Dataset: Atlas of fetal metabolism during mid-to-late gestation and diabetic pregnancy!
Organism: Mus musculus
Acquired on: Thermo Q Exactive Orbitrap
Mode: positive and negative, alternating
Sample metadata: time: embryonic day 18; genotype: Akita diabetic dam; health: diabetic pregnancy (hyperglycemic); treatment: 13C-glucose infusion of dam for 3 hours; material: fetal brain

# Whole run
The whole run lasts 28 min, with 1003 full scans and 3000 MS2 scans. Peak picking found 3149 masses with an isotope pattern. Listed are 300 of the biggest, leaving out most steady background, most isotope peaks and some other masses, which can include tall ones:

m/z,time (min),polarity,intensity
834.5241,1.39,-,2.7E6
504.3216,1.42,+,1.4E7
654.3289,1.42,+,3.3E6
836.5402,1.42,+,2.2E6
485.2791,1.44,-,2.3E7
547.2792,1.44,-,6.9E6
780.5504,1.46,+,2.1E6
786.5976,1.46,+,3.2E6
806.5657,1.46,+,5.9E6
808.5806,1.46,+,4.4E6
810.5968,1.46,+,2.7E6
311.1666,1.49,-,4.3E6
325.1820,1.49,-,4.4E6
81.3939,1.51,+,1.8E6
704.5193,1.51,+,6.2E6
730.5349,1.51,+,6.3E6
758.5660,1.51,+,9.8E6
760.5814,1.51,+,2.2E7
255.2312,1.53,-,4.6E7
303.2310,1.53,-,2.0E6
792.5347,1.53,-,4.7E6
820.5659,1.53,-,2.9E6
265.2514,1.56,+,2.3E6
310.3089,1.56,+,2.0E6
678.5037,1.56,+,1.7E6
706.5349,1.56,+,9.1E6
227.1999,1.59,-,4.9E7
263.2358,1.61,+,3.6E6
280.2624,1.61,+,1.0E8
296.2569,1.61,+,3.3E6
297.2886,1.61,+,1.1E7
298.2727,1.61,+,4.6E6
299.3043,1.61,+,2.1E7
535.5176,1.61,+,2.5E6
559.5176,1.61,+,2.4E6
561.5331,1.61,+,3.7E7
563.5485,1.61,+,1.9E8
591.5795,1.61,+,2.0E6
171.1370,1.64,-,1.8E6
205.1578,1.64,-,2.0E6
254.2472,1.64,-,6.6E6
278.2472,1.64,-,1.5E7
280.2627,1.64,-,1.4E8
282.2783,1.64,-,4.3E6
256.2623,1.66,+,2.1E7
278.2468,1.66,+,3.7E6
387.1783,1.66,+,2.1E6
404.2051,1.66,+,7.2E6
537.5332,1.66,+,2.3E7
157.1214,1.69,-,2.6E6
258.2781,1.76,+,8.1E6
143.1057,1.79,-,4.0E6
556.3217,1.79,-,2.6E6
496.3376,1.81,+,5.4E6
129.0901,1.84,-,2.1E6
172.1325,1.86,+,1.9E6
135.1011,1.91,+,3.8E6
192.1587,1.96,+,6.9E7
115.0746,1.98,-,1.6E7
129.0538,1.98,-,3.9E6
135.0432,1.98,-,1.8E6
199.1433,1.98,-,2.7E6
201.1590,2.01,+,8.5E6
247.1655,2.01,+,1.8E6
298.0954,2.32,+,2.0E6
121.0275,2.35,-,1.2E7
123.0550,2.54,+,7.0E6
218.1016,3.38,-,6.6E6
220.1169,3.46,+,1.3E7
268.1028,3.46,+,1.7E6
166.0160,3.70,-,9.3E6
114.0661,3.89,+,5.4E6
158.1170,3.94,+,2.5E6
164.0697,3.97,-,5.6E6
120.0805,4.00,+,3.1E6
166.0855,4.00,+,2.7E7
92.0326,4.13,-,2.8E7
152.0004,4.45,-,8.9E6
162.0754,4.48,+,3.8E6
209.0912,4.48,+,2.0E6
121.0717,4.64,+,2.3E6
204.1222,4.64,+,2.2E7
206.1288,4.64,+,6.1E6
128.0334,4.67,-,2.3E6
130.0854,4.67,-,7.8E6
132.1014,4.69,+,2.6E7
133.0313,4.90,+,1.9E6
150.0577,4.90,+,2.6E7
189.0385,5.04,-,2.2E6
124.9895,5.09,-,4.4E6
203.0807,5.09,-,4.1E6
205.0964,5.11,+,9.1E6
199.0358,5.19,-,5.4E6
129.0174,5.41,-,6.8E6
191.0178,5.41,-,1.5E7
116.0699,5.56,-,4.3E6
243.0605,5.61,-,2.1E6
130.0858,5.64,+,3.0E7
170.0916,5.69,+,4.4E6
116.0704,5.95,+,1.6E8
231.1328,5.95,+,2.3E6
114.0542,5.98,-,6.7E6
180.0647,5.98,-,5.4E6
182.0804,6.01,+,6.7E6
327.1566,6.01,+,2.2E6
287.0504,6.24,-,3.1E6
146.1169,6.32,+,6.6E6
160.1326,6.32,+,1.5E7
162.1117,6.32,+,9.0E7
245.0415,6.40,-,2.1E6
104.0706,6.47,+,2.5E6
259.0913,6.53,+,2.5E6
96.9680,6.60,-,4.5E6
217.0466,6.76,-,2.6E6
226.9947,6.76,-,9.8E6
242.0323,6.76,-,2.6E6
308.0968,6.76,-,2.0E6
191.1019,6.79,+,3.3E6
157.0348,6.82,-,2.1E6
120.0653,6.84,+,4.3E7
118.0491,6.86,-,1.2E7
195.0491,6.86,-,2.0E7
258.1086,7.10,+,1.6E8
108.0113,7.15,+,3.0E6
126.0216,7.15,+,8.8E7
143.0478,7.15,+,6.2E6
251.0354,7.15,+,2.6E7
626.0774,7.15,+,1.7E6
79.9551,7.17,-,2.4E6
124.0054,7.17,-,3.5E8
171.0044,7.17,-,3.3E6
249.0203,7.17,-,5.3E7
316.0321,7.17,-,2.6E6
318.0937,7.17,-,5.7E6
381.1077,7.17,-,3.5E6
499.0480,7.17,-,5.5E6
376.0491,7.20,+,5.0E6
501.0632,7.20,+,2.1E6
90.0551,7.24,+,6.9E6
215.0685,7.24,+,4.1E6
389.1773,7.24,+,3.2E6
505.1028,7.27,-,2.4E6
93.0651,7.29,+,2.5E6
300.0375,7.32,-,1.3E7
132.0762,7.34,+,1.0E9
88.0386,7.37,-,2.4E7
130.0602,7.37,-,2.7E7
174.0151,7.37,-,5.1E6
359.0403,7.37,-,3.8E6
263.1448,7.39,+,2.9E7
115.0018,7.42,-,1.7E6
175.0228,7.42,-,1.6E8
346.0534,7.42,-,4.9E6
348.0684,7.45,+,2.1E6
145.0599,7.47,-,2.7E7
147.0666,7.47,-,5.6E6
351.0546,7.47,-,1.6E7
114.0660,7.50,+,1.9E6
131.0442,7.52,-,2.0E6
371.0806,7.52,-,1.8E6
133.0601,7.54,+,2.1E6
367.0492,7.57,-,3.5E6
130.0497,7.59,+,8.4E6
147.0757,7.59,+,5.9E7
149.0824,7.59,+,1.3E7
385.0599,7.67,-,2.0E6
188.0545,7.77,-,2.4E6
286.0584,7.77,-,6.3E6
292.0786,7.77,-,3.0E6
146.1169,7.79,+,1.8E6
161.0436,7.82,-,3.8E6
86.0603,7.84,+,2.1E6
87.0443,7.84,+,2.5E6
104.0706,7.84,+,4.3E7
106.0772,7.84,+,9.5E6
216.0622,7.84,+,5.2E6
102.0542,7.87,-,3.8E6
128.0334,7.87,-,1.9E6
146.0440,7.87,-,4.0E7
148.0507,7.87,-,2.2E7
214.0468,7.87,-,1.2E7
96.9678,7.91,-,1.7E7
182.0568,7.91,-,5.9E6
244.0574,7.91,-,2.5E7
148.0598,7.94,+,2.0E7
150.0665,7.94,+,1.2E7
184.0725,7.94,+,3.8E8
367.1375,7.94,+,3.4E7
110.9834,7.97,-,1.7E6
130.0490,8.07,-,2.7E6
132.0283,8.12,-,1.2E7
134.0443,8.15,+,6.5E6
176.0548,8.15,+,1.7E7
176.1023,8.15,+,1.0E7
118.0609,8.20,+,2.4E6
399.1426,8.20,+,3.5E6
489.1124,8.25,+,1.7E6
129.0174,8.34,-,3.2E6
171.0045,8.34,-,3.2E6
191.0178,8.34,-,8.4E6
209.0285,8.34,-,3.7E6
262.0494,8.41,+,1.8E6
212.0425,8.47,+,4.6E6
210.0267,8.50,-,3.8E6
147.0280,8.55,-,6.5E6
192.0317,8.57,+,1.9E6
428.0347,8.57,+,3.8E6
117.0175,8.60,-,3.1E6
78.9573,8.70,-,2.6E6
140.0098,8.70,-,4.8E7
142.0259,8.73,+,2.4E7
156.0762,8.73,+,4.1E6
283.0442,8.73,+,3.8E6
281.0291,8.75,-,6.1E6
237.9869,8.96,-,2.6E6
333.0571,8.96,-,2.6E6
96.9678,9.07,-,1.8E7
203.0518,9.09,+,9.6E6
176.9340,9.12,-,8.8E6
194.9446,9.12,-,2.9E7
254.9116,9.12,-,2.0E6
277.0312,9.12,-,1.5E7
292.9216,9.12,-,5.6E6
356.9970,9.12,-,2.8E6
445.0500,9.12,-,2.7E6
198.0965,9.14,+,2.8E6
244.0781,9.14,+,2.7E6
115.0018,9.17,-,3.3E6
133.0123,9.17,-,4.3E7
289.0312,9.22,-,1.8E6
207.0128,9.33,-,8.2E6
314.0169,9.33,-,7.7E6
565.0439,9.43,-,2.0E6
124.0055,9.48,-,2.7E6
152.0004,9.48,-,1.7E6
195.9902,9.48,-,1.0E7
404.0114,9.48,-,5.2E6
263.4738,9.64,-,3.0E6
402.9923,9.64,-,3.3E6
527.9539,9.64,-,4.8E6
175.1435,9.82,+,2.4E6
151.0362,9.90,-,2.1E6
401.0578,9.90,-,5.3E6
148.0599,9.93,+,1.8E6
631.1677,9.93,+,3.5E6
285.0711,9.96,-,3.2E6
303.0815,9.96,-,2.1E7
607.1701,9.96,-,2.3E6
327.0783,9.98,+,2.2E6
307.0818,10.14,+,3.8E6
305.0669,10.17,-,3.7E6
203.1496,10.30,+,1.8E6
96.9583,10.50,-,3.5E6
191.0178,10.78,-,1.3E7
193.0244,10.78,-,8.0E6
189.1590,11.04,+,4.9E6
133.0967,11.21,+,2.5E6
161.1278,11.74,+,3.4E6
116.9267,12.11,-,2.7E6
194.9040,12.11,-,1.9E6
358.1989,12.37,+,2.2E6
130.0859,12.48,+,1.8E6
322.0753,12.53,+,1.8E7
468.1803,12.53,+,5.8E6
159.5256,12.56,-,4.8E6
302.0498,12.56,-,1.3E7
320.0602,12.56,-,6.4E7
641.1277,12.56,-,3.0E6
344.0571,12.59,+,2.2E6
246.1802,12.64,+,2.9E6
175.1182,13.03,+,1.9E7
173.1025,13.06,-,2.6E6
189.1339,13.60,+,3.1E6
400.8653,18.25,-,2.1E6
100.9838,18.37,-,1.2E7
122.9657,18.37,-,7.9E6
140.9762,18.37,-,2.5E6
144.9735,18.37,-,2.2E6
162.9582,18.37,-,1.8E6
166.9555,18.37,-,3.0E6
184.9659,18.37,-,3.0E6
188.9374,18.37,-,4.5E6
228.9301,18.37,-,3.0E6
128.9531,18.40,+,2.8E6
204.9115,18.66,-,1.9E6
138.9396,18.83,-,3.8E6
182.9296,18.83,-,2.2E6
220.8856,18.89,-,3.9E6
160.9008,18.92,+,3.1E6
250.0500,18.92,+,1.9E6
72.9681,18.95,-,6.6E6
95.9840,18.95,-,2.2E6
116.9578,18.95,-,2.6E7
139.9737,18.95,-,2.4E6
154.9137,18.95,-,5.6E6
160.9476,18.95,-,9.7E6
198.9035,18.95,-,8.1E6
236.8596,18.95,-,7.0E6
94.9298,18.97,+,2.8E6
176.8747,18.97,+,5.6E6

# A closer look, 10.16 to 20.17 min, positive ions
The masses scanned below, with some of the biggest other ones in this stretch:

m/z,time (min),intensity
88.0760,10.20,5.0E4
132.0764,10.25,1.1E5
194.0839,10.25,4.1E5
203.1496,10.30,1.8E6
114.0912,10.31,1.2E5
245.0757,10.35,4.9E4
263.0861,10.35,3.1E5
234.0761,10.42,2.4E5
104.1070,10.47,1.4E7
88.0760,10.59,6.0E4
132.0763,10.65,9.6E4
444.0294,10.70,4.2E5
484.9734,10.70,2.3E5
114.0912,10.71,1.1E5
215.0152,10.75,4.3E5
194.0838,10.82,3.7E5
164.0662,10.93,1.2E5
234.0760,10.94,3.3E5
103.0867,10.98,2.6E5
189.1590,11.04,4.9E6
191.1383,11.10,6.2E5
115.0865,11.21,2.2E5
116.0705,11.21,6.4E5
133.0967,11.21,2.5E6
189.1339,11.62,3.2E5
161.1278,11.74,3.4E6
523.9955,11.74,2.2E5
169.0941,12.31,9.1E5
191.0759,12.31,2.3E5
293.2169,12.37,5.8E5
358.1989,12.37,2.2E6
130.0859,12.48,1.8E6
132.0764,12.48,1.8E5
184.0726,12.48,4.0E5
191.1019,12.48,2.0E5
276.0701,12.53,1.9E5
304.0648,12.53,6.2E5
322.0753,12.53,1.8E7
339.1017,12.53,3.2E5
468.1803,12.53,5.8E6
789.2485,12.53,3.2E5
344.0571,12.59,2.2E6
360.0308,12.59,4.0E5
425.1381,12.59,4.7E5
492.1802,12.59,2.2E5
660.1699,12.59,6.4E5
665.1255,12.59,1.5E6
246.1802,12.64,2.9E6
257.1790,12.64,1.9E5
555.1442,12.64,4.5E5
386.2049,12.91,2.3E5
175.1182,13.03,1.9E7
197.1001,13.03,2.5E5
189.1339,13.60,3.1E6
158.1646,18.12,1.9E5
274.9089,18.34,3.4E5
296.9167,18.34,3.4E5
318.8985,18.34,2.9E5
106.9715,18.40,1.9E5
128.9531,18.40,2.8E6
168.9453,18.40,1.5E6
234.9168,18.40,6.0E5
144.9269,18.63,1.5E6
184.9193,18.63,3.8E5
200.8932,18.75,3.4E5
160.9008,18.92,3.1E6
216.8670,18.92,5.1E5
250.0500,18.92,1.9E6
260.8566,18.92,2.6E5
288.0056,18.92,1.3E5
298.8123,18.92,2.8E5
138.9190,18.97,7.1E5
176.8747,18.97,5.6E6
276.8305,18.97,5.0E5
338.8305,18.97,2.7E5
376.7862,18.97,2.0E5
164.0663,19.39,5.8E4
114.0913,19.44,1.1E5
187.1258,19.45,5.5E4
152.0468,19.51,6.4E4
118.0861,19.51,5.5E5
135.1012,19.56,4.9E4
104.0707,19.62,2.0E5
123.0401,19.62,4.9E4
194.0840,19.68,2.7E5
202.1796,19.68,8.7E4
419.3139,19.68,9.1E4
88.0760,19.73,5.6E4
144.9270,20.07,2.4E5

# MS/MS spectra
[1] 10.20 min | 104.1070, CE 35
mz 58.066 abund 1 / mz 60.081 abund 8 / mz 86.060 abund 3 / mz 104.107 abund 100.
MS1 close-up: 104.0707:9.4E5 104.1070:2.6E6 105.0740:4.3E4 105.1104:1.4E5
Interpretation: [M]+ of C5H14NO, probably Choline, C[N+](C)(C)CCO. Likely class: Organonitrogen compounds.
Possible structures for C5H14NO [M]+ (probability):
Choline, C[N+](C)(C)CCO (0.89)
none of these (0.11)
Peak formulas, by exact mass:
104.107 precursor
60.081 C3H10N+ protonated trimethylamine
58.066 C3H8N+ dimethyliminium

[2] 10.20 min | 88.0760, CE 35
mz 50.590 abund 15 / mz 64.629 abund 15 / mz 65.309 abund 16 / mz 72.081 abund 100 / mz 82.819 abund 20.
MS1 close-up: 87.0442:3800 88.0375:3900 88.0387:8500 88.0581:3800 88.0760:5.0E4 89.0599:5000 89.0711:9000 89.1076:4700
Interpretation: The ion is C4H10NO+. This scan alone may not settle the call.

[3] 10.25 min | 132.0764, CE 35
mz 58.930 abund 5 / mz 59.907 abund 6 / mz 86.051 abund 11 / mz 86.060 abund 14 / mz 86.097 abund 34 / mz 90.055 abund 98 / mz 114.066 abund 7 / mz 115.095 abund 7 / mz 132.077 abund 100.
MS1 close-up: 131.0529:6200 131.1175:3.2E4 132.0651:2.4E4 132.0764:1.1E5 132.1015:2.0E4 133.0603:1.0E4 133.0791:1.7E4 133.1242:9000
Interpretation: Low-mass fragments fit 90.055 C3H8NO2+, 86.060 C4H8NO+. Formula: undetermined. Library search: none.

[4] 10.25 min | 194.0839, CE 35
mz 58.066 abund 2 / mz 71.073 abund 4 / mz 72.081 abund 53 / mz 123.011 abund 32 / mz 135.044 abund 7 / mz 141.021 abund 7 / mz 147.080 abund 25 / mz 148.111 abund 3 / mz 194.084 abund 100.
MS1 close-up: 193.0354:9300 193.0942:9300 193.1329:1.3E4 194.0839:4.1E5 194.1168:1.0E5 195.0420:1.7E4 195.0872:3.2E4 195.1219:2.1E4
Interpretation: Ion formula probably C7H16NO3S+.
Peak formulas, by exact mass:
194.084 precursor
123.011 C3H7O3S+ (loss of C4H9N)
72.081 C4H10N+

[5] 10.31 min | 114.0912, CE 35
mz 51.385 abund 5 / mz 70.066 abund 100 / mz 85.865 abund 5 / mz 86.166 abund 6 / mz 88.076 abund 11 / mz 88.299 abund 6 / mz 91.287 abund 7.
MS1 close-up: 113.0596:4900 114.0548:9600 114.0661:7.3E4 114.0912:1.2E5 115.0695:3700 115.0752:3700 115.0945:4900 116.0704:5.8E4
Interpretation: C6H12NO+; most likely C6H11NO as [M+H]+. No structure assigned.
Possible structures for C6H11NO [M+H]+ (probability):
2,4,5-trimethyl-2,5-dihydro-1,3-oxazole, CC1=NC(C)OC1C (0.26)
none of these (0.74)
Peak formulas, by exact mass:
88.076 C4H10NO+ (loss of C2H2)
70.066 C4H8N+ (loss of C2H4O)

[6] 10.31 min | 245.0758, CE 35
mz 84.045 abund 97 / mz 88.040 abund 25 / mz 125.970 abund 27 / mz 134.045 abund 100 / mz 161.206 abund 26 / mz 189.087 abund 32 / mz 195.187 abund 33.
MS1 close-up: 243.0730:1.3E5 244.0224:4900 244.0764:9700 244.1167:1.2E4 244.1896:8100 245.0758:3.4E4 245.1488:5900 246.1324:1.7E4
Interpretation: C9H13N2O6+; most likely C9H12N2O6 as [M+H]+. No structure assigned. Likely class: Carboxylic acids and derivatives.
Possible structures for C9H12N2O6 [M+H]+ (probability):
O=C(O)CN(CC(=O)O)C(=O)C1CCC(=O)N1 (0.17)
PyroGlu-Asp, O=C(O)CC(NC(=O)C1CCC(=O)N1)C(=O)O (0.11)
none of these (0.72)
Peak formulas, by exact mass:
189.087 C7H13N2O4+ (loss of C2O2)
134.045 C4H8NO4+
88.040 C3H6NO2+
84.045 C4H6NO+

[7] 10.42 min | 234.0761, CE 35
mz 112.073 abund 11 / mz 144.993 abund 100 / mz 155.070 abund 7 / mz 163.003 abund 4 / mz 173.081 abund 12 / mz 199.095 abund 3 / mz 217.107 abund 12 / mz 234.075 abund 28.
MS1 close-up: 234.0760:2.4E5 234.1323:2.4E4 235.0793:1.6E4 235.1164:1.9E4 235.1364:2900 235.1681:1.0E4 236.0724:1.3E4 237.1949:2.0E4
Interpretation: Tentatively C[N+](C)(CCO)CCCS(=O)(=O)[O-] (C7H17NO4S, [M+Na]+). Likely class: Organic sulfonic acids and derivatives.
Possible structures for C7H17NO4S [M+Na]+ (probability):
C[N+](C)(CCO)CCCS(=O)(=O)[O-] (0.59)
none of these (0.41)
Peak formulas, by exact mass:
234.075 precursor
144.993 C3H6NaO3S+ (loss of C4H11NO)
112.073 C4H11NNaO+

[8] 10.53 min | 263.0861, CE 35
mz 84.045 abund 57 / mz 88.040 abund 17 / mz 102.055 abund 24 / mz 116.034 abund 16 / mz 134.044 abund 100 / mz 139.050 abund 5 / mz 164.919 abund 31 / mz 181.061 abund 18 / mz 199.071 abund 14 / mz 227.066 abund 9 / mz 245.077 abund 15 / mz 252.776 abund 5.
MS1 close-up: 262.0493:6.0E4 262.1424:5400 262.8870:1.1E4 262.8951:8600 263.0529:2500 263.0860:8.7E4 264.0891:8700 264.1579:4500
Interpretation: Likely NC(CCC(=O)O)C(=O)NC(CC(=O)O)C(=O)O or a close isomer (C9H14N2O7, [M+H]+). Likely class: Carboxylic acids and derivatives.
Peak formulas, by exact mass:
245.077 C9H13N2O6+ (loss of H2O)
227.066 C9H11N2O5+ (loss of 2 H2O)
199.071 C8H11N2O4+ (loss of CH2O2 + H2O)
181.061 C8H9N2O3+
139.050 C6H7N2O2+
134.044 C4H8NO4+
116.034 C4H6NO3+
102.055 C4H8NO2+
88.040 C3H6NO2+
84.045 C4H6NO+

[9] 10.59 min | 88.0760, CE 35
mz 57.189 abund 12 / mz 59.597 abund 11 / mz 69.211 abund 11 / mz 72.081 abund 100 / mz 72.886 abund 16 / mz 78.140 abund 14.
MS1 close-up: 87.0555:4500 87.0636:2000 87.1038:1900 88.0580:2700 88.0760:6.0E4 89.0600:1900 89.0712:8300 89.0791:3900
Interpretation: The ion is C4H10NO+. This scan alone may not settle the call.

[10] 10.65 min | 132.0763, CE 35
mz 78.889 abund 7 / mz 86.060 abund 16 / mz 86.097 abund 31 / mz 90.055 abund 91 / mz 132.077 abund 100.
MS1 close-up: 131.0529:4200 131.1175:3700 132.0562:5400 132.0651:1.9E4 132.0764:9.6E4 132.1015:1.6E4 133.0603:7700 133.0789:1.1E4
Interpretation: Tentatively Creatine, CN(CC(=O)O)C(=N)N (C4H9N3O2, [M+H]+). Likely class: Carboxylic acids and derivatives.
Possible structures for C4H9N3O2 [M+H]+ (probability):
Creatine, CN(CC(=O)O)C(=N)N (0.68)
none of these (0.32)
Peak formulas, by exact mass:
132.077 precursor
90.055 C3H8NO2+ (loss of CH2N2)

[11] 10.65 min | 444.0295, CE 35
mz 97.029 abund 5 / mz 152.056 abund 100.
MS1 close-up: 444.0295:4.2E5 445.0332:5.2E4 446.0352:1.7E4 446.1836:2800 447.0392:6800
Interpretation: [M+H]+ of C10H15N5O11P2, probably Guanosine diphosphate, Nc1nc(=O)c2ncn(C3OC(COP(=O)(O)OP(=O)(O)O)C(O)C3O)c2[nH]1.
Possible structures for C10H15N5O11P2 [M+H]+ (probability):
Guanosine diphosphate, Nc1nc(=O)c2ncn(C3OC(COP(=O)(O)OP(=O)(O)O)C(O)C3O)c2[nH]1 (0.74)
none of these (0.26)
Peak formulas, by exact mass:
97.029 C5H5O2+

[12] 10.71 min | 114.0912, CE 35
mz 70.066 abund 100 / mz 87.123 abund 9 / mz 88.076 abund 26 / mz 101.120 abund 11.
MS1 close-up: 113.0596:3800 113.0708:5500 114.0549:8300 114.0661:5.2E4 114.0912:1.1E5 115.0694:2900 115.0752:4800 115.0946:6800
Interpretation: C6H12NO+; most likely C6H11NO as [M+H]+. No structure assigned.
Possible structures for C6H11NO [M+H]+ (probability):
2,4,5-trimethyl-2,5-dihydro-1,3-oxazole, CC1=NC(C)OC1C (0.26)
none of these (0.74)
Peak formulas, by exact mass:
88.076 C4H10NO+ (loss of C2H2)
70.066 C4H8N+ (loss of C2H4O)

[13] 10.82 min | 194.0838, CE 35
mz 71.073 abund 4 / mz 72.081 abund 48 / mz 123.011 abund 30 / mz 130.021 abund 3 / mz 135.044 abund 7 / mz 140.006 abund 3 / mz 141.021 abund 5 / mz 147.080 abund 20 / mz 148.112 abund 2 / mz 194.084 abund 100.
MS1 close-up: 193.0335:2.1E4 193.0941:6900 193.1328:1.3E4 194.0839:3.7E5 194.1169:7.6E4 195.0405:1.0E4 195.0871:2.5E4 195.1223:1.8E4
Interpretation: Ion formula probably C7H16NO3S+.
Peak formulas, by exact mass:
194.084 precursor
123.011 C3H7O3S+ (loss of C4H9N)
72.081 C4H10N+

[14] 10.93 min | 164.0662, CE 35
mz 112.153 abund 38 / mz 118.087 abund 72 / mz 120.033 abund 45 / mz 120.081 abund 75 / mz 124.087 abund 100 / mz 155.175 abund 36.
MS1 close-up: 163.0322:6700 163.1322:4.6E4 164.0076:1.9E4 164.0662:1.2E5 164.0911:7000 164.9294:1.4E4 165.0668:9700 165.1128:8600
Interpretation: Probably not a sample metabolite as such: magnesium adduct ion, MgC6H10N3O+. This scan alone may not settle the call.

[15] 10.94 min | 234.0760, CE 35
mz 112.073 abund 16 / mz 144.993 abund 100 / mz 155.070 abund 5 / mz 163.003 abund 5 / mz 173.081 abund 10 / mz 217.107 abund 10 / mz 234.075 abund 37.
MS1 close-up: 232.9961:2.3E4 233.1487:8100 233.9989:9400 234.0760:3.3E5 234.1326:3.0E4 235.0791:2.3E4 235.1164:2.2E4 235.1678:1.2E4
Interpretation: Tentatively C[N+](C)(CCO)CCCS(=O)(=O)[O-] (C7H17NO4S, [M+Na]+). Likely class: Organic sulfonic acids and derivatives.
Possible structures for C7H17NO4S [M+Na]+ (probability):
C[N+](C)(CCO)CCCS(=O)(=O)[O-] (0.59)
none of these (0.41)
Peak formulas, by exact mass:
234.075 precursor
163.003 C3H8NaO4S+ (loss of C4H9N)
144.993 C3H6NaO3S+ (loss of C4H11NO)
112.073 C4H11NNaO+

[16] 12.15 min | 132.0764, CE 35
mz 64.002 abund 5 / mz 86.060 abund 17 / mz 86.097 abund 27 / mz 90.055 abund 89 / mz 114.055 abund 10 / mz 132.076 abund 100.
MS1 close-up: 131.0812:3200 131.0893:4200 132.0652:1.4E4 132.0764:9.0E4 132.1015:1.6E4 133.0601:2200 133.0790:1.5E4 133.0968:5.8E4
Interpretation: Low-mass fragments fit 90.055 C3H8NO2+, 86.060 C4H8NO+. Formula: undetermined. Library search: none.

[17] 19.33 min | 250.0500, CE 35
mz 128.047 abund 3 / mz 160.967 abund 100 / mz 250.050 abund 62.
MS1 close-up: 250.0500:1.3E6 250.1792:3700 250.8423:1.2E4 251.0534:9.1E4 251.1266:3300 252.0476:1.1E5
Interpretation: Reads as inorganic or metal-containing ion.

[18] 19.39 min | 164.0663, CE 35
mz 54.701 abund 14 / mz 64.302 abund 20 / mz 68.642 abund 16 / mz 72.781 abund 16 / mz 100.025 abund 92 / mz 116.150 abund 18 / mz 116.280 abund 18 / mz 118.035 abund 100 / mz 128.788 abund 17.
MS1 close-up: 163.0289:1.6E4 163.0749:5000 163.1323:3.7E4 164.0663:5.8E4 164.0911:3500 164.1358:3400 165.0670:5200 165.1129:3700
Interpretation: Probably not a sample metabolite as such: magnesium adduct ion, MgC6H10N3O+. This scan alone may not settle the call.

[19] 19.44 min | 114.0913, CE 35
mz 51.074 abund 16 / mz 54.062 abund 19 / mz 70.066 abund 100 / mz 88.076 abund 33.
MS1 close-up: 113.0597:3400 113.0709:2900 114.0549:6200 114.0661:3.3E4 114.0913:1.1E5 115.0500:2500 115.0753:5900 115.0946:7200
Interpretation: Ion formula probably C6H12NO+.
Peak formulas, by exact mass:
88.076 C4H10NO+ (loss of C2H2)
70.066 C4H8N+ (loss of C2H4O)

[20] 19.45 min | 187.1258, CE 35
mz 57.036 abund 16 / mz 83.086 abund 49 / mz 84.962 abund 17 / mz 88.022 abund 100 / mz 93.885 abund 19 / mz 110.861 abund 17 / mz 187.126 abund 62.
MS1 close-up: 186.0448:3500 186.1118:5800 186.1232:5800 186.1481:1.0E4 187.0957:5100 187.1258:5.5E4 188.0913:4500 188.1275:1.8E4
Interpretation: Low-mass fragments fit 83.086 C6H11+. Formula: undetermined. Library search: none.

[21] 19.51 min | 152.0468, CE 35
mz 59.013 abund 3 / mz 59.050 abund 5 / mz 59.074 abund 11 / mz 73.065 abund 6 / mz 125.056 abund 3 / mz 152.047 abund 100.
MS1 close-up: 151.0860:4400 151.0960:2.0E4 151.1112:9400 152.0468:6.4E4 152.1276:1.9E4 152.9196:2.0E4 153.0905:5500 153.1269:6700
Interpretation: C6H11KNO+; most likely C6H11NO as [M+K]+. No structure assigned. This ion alone may not settle the call.
Peak formulas, by exact mass:
152.047 precursor
73.065 C4H9O+ (loss of C2H2KN)
59.050 C3H7O+ (loss of C3H4KN)

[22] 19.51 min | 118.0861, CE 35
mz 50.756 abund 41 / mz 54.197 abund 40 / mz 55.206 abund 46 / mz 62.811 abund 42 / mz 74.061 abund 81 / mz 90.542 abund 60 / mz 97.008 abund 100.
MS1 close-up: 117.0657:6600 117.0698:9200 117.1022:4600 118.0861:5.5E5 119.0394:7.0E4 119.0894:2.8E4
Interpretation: The ion is C5H12NO2+. This scan alone may not settle the call. Some main peaks are unassigned, so the spectrum may be mixed.

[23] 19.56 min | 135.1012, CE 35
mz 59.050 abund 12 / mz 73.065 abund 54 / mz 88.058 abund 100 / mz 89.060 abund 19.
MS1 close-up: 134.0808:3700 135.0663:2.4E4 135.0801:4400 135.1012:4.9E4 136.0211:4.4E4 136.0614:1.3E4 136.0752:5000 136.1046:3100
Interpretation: C6H15O3+; most likely C6H14O3 as [M+H]+. No structure assigned.

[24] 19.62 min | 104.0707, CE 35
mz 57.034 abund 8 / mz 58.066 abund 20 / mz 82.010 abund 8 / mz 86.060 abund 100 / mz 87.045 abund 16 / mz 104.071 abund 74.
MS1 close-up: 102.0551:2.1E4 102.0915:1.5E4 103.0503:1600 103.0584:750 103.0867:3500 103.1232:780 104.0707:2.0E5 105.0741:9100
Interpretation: Tentatively 3-aminoisobutanoic acid, CC(CN)C(=O)O (C4H9NO2, [M+H]+).
Possible structures for C4H9NO2 [M+H]+ (probability):
3-aminoisobutanoic acid, CC(CN)C(=O)O (0.62)
none of these (0.38)
Peak formulas, by exact mass:
104.071 precursor
87.045 C4H7O2+ (loss of NH3)
86.060 C4H8NO+ (loss of H2O)
58.066 C3H8N+ (loss of CH2O2)
57.034 C3H5O+ (loss of CH5NO)

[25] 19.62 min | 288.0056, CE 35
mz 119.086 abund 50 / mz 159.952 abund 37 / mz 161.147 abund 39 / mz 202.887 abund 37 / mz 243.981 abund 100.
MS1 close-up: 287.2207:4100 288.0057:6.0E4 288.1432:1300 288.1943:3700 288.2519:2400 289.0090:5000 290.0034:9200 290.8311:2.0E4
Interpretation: Reads as inorganic or metal-containing ion.

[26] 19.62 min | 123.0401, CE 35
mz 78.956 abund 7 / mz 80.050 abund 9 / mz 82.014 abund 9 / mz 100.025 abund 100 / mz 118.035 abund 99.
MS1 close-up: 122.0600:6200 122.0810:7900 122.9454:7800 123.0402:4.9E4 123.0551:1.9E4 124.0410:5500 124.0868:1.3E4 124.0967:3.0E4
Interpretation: Probably not a sample metabolite as such: magnesium adduct ion, MgC4H7N2O+.

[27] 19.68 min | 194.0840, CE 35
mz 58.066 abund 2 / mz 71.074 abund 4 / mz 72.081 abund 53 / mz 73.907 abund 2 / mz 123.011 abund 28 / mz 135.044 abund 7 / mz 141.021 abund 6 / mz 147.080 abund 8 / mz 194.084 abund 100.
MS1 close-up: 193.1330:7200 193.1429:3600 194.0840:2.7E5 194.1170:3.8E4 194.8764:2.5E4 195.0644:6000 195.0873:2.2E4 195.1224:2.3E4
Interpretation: Ion formula probably C7H16NO3S+.
Peak formulas, by exact mass:
194.084 precursor
123.011 C3H7O3S+ (loss of C4H9N)
72.081 C4H10N+
58.066 C3H8N+

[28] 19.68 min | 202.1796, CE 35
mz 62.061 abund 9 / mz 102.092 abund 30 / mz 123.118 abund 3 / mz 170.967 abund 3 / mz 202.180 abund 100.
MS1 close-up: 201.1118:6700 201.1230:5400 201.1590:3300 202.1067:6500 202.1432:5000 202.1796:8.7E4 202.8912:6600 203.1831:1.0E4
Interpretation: [M+H]+ of C11H23NO2, probably 4-Hydroxy-1-(2-hydroxyethyl)-2,2,6,6-tetramethylpiperidine, CC1(C)CC(O)CC(C)(C)N1CCO. Likely class: Piperidines.
Possible structures for C11H23NO2 [M+H]+ (probability):
4-Hydroxy-1-(2-hydroxyethyl)-2,2,6,6-tetramethylpiperidine, CC1(C)CC(O)CC(C)(C)N1CCO (0.78)
1-(2-hydroxyethyl)-2,2,5,6-tetramethylpiperidin-4-ol, CC1C(O)CC(C)(C)N(CCO)C1C (0.04)
1-(2-hydroxyethyl)-2,2,5,5-tetramethylpiperidin-4-ol, CC1(C)CN(CCO)C(C)(C)CC1O (0.04)
none of these (0.14)
Peak formulas, by exact mass:
202.180 precursor
123.118 C9H15+
102.092 C5H12NO+
62.061 C2H8NO+

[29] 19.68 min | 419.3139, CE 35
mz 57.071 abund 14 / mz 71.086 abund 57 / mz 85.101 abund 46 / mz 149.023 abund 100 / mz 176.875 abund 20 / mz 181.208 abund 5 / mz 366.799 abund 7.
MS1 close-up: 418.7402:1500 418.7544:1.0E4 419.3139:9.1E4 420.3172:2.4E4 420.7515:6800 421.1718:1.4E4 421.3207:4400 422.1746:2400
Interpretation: C26H43O4+; most likely C26H42O4 as [M+H]+. No structure assigned. Likely class: Benzene and substituted derivatives.
Peak formulas, by exact mass:
149.023 C8H5O3+
85.101 C6H13+
71.086 C5H11+
57.071 C4H9+

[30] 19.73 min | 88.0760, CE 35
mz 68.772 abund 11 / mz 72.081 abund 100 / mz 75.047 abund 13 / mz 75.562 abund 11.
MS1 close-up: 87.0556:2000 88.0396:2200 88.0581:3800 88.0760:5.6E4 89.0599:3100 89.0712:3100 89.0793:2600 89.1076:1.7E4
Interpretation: The ion is C4H10NO+. This scan alone may not settle the call.

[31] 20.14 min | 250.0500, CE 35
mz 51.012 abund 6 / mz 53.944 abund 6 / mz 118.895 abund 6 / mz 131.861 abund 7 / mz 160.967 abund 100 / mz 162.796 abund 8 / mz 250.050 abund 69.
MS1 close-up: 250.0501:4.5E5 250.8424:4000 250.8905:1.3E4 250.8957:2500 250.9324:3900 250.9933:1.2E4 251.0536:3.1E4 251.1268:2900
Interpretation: Reads as inorganic or metal-containing ion.

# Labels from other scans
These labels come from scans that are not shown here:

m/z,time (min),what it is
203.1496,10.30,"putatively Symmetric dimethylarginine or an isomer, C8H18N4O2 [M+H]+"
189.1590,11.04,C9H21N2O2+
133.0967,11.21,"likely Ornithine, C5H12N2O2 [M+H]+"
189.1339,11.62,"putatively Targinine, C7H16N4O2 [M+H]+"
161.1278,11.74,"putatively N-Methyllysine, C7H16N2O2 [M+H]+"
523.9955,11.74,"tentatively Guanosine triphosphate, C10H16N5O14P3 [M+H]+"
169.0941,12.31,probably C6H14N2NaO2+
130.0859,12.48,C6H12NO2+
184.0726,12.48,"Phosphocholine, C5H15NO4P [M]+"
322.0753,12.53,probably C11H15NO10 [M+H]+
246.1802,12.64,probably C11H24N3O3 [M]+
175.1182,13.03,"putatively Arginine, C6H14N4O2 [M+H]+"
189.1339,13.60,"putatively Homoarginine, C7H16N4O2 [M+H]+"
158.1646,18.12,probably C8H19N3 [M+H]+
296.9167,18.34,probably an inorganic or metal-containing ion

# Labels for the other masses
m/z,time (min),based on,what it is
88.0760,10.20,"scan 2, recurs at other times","probably C4H10NO+ (perhaps background, or a peak's tail)"
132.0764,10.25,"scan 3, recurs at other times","unlabelled (perhaps background, or a peak's tail)"
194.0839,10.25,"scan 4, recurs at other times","tentatively C7H16NO3S+ (perhaps background, or a peak's tail)"
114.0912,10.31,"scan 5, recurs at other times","probably C6H11NO [M+H]+ (perhaps background, or a peak's tail)"
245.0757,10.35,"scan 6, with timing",probably [M+H-H2O]+ of the molecule that gives 263.0861 (likely NC(CCC(=O)O)C(=O)NC(CC(=O)O)C(=O)O or an isomer)
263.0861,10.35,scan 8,"likely NC(CCC(=O)O)C(=O)NC(CC(=O)O)C(=O)O or an isomer, C9H14N2O7 [M+H]+"
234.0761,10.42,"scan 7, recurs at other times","tentatively C[N+](C)(CCO)CCCS(=O)(=O)[O-], C7H17NO4S [M+Na]+, usually a lab contaminant (perhaps background, or a peak's tail)"
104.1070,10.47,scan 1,"likely Choline, C5H14NO [M]+"
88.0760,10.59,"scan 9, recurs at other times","probably C4H10NO+ (perhaps background, or a peak's tail)"
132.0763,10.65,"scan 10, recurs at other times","tentatively Creatine, C4H9N3O2 [M+H]+ (perhaps background, or a peak's tail)"
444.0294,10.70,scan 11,"likely Guanosine diphosphate, C10H15N5O11P2 [M+H]+"
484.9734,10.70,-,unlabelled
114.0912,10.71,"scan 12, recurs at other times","probably C6H11NO [M+H]+ (perhaps background, or a peak's tail)"
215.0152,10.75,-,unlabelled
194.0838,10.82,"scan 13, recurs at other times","tentatively C7H16NO3S+ (perhaps background, or a peak's tail)"
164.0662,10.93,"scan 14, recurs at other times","probably a magnesium adduct ion (perhaps background, or a peak's tail)"
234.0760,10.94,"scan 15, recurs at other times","tentatively C[N+](C)(CCO)CCCS(=O)(=O)[O-], C7H17NO4S [M+Na]+, usually a lab contaminant (perhaps background, or a peak's tail)"
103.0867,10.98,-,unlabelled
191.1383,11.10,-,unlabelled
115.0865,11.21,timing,probably [M+H-H2O]+ of the molecule that gives 133.0967 (likely Ornithine)
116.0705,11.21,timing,probably [M+H-NH3]+ of the molecule that gives 133.0967 (likely Ornithine)
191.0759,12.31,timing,probably [M+2Na-H]+ of the molecule that gives 169.0941 (C6H14N2O2)
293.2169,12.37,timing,probably [2M+H]+ of the molecule that gives 169.0941 (C6H14N2O2)
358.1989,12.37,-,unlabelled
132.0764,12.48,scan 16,unlabelled
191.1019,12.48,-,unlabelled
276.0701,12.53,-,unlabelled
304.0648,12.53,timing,probably [M+H-H2O]+ of the molecule that gives 322.0753 (C11H15NO10)
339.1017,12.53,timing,probably [M+NH4]+ of the molecule that gives 322.0753 (C11H15NO10)
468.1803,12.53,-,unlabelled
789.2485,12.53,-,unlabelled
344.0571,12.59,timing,probably [M+Na]+ of the molecule that gives 322.0753 (C11H15NO10)
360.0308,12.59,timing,probably [M+K]+ of the molecule that gives 322.0753 (C11H15NO10)
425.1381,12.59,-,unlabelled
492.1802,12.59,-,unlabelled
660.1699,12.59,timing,probably [2M+NH4]+ of the molecule that gives 322.0753 (C11H15NO10)
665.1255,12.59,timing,probably [2M+Na]+ of the molecule that gives 322.0753 (C11H15NO10)
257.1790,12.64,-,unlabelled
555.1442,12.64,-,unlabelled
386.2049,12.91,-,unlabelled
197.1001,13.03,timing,probably [M+Na]+ of the molecule that gives 175.1182 (putatively Arginine)
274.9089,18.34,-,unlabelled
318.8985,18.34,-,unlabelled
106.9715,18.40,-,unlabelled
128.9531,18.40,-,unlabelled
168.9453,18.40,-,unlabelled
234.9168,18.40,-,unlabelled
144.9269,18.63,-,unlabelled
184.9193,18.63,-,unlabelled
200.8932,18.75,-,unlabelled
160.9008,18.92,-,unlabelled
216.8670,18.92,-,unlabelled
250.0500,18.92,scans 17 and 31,probably an inorganic or metal-containing ion
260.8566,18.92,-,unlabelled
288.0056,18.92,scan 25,probably an inorganic or metal-containing ion
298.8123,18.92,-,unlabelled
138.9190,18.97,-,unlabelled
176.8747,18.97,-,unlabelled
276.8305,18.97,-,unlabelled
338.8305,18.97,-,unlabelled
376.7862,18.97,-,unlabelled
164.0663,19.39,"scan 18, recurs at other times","probably a magnesium adduct ion (perhaps background, or a peak's tail)"
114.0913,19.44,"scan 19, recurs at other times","tentatively C6H12NO+ (perhaps background, or a peak's tail)"
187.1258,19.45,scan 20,unlabelled
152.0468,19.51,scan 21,probably C6H11NO [M+K]+
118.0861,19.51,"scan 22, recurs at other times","probably C5H12NO2+ (the spectrum may be mixed) (perhaps background, or a peak's tail)"
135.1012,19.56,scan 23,probably C6H14O3 [M+H]+
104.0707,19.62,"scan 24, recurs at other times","tentatively 3-aminoisobutanoic acid, C4H9NO2 [M+H]+ (perhaps background, or a peak's tail)"
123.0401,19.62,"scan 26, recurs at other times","probably a magnesium adduct ion (perhaps background, or a peak's tail)"
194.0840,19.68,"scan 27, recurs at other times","tentatively C7H16NO3S+ (perhaps background, or a peak's tail)"
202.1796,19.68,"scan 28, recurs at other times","likely 4-Hydroxy-1-(2-hydroxyethyl)-2,2,6,6-tetramethylpiperidine, C11H23NO2 [M+H]+, usually a lab contaminant (perhaps background, or a peak's tail)"
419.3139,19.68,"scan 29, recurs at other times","probably C26H42O4 [M+H]+ (perhaps background, or a peak's tail)"
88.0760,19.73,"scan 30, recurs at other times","probably C4H10NO+ (perhaps background, or a peak's tail)"
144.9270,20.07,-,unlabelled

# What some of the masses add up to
- At 10.35 min, 2 masses probably come from one molecule, likely NC(CCC(=O)O)C(=O)NC(CC(=O)O)C(=O)O or an isomer (C9H14N2O7): 263.0861 [M+H]+ and 245.0757 [M+H-H2O]+.
- At 11.21 min, 3 masses probably come from one molecule, likely Ornithine (C5H12N2O2): 133.0967 [M+H]+, 115.0865 [M+H-H2O]+ and 116.0705 [M+H-NH3]+.
- At 12.31 min, 3 masses probably come from one molecule, C6H14N2O2: 169.0941 [M+Na]+, 191.0759 [M+2Na-H]+ and 293.2169 [2M+H]+.
- At 12.53 min, 7 masses probably come from one molecule, C11H15NO10: 322.0753 [M+H]+, 344.0571 [M+Na]+, 339.1017 [M+NH4]+, 360.0308 [M+K]+, 304.0648 [M+H-H2O]+, 665.1255 [2M+Na]+ and 660.1699 [2M+NH4]+.
- At 13.03 min, 2 masses probably come from one molecule, putatively Arginine (C6H14N4O2): 175.1182 [M+H]+ and 197.1001 [M+Na]+.